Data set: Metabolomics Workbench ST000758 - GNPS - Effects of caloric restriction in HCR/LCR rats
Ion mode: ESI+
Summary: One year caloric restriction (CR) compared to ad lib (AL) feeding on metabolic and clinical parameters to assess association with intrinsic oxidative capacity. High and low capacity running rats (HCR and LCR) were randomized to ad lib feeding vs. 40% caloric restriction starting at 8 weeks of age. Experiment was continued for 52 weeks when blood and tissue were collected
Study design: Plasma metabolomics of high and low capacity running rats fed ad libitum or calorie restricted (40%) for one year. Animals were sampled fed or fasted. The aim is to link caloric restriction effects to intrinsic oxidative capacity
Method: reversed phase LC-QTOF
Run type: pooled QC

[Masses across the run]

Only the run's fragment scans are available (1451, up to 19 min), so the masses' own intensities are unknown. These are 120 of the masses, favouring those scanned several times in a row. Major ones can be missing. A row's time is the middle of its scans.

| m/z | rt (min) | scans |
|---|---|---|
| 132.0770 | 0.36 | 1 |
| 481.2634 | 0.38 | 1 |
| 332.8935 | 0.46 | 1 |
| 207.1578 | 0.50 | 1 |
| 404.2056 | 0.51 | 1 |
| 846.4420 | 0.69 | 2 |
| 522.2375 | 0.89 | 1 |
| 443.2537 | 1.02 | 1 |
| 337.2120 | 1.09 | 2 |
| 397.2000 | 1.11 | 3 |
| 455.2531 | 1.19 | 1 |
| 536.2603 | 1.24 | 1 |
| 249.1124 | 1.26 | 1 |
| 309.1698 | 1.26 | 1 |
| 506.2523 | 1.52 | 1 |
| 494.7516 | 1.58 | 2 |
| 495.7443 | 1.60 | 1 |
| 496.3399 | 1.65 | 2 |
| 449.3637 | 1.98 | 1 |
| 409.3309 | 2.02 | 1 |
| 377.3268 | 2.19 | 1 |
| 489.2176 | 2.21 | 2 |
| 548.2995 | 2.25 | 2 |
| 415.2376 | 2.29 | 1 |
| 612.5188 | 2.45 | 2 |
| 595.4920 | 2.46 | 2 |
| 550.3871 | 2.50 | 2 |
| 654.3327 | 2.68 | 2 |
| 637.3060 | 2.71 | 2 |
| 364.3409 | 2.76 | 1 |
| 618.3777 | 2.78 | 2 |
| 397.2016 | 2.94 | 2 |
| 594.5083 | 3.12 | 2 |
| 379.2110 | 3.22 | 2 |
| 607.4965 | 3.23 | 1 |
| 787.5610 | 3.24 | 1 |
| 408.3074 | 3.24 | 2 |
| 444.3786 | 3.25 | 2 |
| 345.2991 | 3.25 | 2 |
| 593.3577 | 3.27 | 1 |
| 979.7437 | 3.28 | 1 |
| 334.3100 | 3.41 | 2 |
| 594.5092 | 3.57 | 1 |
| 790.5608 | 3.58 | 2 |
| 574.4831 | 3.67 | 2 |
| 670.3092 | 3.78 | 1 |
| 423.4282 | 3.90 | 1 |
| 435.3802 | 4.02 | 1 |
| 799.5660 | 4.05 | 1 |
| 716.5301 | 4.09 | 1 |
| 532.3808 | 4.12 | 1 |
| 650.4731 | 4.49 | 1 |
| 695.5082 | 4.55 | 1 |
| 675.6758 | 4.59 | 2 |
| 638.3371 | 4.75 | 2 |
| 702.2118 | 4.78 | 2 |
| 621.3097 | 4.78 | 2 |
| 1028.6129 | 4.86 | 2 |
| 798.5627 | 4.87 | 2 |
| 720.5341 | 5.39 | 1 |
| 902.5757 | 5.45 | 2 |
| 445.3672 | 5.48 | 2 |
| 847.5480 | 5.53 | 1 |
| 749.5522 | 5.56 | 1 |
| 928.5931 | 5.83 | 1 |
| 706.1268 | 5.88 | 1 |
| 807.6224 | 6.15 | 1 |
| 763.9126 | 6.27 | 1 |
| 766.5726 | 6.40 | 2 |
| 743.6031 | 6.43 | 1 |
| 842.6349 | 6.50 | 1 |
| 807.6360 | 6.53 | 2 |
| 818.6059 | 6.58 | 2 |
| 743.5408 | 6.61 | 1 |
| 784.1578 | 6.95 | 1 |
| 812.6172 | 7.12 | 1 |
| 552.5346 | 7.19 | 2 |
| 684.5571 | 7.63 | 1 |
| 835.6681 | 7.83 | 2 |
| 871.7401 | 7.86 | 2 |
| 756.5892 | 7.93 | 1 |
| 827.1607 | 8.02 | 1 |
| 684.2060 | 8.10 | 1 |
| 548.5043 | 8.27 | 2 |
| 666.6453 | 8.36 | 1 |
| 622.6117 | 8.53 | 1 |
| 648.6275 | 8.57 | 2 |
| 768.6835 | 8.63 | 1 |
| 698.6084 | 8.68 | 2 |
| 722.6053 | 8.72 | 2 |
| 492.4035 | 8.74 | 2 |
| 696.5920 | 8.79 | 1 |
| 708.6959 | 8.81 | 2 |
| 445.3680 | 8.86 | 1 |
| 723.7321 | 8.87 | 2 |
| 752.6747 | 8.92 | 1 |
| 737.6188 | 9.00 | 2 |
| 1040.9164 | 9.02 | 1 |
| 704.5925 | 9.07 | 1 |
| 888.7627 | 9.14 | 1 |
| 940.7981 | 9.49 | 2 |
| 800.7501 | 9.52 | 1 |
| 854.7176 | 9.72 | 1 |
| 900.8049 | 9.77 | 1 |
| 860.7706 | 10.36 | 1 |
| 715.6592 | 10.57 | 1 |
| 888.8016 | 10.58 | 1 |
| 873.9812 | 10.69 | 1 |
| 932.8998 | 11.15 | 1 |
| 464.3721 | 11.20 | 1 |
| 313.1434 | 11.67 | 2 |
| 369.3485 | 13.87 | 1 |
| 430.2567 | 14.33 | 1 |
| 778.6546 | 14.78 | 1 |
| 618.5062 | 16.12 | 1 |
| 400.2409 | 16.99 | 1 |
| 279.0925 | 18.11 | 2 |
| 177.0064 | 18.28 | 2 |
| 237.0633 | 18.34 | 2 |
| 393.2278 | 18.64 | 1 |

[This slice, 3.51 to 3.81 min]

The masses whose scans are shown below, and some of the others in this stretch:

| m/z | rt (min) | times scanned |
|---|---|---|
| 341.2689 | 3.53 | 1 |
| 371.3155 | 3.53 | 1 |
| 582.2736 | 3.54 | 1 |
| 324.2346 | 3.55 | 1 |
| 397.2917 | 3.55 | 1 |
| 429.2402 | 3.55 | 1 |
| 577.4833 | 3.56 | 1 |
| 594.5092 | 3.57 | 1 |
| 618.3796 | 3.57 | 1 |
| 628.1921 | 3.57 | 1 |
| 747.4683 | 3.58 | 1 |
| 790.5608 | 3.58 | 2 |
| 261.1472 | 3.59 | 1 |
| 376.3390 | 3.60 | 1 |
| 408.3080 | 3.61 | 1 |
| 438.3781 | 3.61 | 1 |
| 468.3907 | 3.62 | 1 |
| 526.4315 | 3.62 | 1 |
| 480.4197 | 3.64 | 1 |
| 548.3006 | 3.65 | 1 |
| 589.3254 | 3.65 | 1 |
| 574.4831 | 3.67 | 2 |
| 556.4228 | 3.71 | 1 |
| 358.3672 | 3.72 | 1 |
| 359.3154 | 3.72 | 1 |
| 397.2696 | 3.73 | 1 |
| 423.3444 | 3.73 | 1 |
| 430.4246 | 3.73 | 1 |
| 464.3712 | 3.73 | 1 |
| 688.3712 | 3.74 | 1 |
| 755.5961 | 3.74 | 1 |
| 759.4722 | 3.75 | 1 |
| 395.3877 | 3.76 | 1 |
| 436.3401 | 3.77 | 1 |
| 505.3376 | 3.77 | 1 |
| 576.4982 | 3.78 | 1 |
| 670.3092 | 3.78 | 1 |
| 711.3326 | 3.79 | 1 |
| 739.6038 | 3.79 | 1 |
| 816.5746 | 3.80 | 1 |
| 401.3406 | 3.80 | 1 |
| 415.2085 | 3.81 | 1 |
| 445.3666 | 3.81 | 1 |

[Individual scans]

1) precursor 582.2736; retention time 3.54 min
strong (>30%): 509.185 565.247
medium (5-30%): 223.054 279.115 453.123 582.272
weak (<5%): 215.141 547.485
Best ion formula, uncertain: C29H46NO7P2+.
Peak formulas, by exact mass:
- 582.272 C29H46NO7P2+ (precursor)
- 565.247 C29H43O7P2+
- 509.185 C25H35O7P2+
- 453.123 C21H27O7P2+
- 279.115 C15H20O3P+

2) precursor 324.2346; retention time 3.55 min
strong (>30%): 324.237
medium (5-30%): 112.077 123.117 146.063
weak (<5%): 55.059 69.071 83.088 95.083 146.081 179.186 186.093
Best ion formula, uncertain: C19H34NOS+.
Peak formulas, by exact mass:
- 324.237 C19H34NOS+ (precursor)
- 146.063 C6H12NOS+
- 123.117 C9H15+
- 112.077 C6H10NO+
- 69.071 C5H9+

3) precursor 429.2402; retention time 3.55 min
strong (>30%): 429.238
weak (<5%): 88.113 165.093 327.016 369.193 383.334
Ion formula C24H38KO4+; adduct and structure open. Another ion of the same compound would help confirm this.

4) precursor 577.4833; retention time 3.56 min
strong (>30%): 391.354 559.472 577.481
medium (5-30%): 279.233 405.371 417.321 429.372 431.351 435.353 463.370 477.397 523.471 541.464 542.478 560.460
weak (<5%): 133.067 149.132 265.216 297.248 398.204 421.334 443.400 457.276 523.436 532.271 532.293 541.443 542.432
Best ion formula, uncertain: C36H65O5+.
Peak formulas, by exact mass:
- 577.481 C36H65O5+ (precursor)
- 559.472 C36H63O4+
- 541.464 C36H61O3+
- 523.471 C33H63O4+
- 523.436 C32H59O5+
- 477.397 C30H53O4+
- 431.351 C28H47O3+
- 429.372 C29H49O2+
- 421.334 C26H45O4+
- 279.233 C18H31O2+
- 265.216 C17H29O2+
- 149.132 C11H17+

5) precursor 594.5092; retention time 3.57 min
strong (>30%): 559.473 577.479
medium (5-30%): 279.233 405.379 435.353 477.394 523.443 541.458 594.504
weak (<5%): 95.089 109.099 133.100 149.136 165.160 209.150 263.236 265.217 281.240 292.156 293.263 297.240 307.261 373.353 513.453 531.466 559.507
Best ion formula, uncertain: C36H68NO5+. Another ion of the same compound would help confirm this.
Peak formulas, by exact mass:
- 594.504 C36H68NO5+ (precursor)
- 559.473 C36H63O4+
- 477.394 C30H53O4+
- 279.233 C18H31O2+
- 263.236 C18H31O+

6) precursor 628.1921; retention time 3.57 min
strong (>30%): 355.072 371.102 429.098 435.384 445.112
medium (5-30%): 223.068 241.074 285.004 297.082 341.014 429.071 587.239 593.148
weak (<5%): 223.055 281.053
Reads as siloxane background ion. A better scan would help confirm this.

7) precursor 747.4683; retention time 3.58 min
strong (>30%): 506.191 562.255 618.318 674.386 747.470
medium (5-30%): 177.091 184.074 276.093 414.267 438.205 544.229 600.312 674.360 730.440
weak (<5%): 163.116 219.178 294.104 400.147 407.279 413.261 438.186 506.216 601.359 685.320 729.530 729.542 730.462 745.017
Tentative formulas, best first: C43H63N4O7+, score 0.24. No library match.

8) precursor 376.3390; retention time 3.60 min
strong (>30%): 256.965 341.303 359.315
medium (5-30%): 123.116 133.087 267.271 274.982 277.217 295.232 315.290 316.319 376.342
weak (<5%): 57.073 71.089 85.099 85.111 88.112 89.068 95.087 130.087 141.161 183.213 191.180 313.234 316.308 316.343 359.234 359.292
Losses from the precursor: H2O + NH3 to 341.303, C2H4O2 to 316.319. Fragments with one fitting formula: 123.116 C9H15+. No confident formula. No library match.

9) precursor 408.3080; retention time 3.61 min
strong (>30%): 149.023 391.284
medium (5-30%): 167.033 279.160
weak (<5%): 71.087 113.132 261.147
Ion C24H42NO4+, likely [M+NH4]+ of C24H38O4; structure open. Class: Benzene and substituted derivatives.
Peak formulas, by exact mass:
- 391.284 C24H39O4+
- 279.160 C16H23O4+
- 167.033 C8H7O4+
- 149.023 C8H5O3+

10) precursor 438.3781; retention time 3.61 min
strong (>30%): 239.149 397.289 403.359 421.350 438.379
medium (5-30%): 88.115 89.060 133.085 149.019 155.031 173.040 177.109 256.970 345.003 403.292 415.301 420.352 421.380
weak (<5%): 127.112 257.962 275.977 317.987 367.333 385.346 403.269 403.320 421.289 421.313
Best ion formula, uncertain: C23H52NO6+. A better scan would help confirm this.

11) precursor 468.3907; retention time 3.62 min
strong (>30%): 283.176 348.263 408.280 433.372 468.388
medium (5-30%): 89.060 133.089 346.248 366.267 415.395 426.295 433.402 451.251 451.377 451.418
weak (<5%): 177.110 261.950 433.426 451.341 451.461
Best ion formula, uncertain: C24H54NO7+.

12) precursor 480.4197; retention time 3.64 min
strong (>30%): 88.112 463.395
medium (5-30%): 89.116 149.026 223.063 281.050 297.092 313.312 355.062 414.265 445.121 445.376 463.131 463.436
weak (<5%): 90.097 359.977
Losses from the precursor: NH3 to 463.395. Fragments with one fitting formula: 88.112 C5H14N+. Tentative formulas, best first: C33H54NO+, score 0.40. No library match.

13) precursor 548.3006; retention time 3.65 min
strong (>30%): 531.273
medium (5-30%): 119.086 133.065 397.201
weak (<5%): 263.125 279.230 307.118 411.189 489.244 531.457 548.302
Ion C33H42NO6+, likely [M+NH4]+ of C33H38O6; structure open.
Peak formulas, by exact mass:
- 548.302 C33H42NO6+ (precursor)
- 531.273 C33H39O6+
- 397.201 C24H29O5+
- 133.065 C9H9O+
- 119.086 C9H11+

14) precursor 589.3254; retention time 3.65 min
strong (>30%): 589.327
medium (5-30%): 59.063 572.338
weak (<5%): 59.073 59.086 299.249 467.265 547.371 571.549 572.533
Best ion formula, uncertain: C35H45N2O6+. Another ion of the same compound would help confirm this.

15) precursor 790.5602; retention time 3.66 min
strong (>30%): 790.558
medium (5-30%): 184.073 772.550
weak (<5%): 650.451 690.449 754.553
Ion C42H81NO10P+, likely [M+H]+ of C42H80NO10P; structure open. Class: Glycerophospholipids.
Peak formulas, by exact mass:
- 790.558 C42H81NO10P+ (precursor)
- 772.550 C42H79NO9P+
- 184.073 C5H15NO4P+

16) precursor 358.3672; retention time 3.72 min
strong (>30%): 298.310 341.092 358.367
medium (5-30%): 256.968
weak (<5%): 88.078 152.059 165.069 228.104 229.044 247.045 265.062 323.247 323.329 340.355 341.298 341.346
Ion formula C22H48NO2+; adduct and structure open. A better scan would help confirm this.

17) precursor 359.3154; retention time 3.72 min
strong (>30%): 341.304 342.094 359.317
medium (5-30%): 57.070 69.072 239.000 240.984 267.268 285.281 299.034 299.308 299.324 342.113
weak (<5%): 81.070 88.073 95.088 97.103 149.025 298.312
Ion C21H43O4+, likely [M+H]+ of C21H42O4; structure open. Class: Glycerolipids. A better scan would help confirm this.
Peak formulas, by exact mass:
- 359.317 C21H43O4+ (precursor)
- 341.304 C21H41O3+
- 267.268 C18H35O+
- 81.070 C6H9+
- 57.070 C4H9+

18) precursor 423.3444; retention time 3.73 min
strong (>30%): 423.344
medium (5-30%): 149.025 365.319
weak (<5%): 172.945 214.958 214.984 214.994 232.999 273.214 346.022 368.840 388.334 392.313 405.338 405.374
Ion formula C24H48NaO4+; adduct and structure open. Another ion of the same compound would help confirm this.

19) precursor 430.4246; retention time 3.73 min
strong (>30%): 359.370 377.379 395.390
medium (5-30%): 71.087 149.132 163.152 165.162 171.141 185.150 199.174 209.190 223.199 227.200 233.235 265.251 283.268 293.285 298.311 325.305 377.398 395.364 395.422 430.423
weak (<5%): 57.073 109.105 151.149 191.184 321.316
Best ion formula, uncertain: C26H56NO3+.
Peak formulas, by exact mass:
- 430.423 C26H56NO3+ (precursor)
- 395.390 C26H51O2+
- 377.379 C26H49O+
- 359.370 C26H47+
- 298.311 C19H40NO+
- 227.200 C14H27O2+
- 209.190 C14H25O+

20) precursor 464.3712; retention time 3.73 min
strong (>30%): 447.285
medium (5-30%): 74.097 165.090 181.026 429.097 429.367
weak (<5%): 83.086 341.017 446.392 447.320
Best ion formula, uncertain: C28H50NO4+. A better scan would help confirm this. Some main peaks are unassigned, so the spectrum may be mixed.

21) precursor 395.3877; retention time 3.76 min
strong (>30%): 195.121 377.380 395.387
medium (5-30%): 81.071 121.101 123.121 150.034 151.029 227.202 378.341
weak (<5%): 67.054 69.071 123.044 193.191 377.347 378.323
Best ion formula, uncertain: C26H51O2+. A better scan would help confirm this.

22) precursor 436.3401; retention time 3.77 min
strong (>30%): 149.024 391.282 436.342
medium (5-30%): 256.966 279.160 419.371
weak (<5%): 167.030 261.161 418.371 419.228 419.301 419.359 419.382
Ion formula C26H46NO4+; adduct and structure open. A better scan would help confirm this.

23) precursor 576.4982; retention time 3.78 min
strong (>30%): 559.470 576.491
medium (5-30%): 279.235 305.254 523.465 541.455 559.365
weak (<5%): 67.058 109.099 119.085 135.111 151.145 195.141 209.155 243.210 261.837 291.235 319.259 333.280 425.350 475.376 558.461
Tentative formulas, best first: C36H66NO4+, score 0.71. The first would be C36H62O4 as [M+NH4]+. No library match.

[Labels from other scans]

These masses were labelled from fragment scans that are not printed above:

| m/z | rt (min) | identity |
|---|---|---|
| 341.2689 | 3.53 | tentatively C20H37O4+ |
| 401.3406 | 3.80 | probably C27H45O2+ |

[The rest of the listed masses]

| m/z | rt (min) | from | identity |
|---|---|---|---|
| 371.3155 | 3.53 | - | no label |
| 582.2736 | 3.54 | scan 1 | tentatively C29H46NO7P2+ |
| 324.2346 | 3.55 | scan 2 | tentatively C19H34NOS+ |
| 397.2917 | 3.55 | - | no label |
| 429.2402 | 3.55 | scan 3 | probably C24H38KO4+ |
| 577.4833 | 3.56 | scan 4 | tentatively C36H65O5+ |
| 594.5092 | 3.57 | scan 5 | tentatively C36H68NO5+ |
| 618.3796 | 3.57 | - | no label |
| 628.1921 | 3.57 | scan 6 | probably a siloxane background ion |
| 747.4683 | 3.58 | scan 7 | no label |
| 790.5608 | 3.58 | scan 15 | probably C42H80NO10P [M+H]+ |
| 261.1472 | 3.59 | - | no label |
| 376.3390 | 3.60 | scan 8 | no label |
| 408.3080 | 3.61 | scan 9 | probably C24H38O4 [M+NH4]+ |
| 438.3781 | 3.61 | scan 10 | tentatively C23H52NO6+ |
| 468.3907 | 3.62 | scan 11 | tentatively C24H54NO7+ |
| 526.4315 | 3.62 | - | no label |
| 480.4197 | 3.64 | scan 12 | no label |
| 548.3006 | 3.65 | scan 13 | probably C33H38O6 [M+NH4]+ |
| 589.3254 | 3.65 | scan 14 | tentatively C35H45N2O6+ |
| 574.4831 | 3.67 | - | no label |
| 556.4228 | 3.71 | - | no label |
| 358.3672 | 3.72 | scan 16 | probably C22H48NO2+ |
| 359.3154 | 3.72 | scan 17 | probably C21H42O4 [M+H]+ |
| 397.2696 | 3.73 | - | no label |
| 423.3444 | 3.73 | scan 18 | probably C24H48NaO4+ |
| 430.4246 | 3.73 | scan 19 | tentatively C26H56NO3+ |
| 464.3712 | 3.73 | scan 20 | tentatively C28H50NO4+ (the spectrum may be mixed) |
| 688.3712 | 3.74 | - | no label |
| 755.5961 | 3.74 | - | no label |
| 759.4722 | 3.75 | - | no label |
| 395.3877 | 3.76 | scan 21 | tentatively C26H51O2+ |
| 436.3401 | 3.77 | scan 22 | probably C26H46NO4+ |
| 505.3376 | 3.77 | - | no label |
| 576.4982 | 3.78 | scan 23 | no label |
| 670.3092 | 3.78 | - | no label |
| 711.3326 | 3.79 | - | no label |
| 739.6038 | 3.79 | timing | probably [2M+Na]+ of the molecule that gives 359.3154 (C21H42O4) |
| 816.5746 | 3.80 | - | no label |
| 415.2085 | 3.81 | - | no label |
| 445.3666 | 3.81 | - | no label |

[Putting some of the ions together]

- At 3.72 min, 2 masses probably come from one molecule, C21H42O4: 359.3154 [M+H]+ and 739.6038 [2M+Na]+.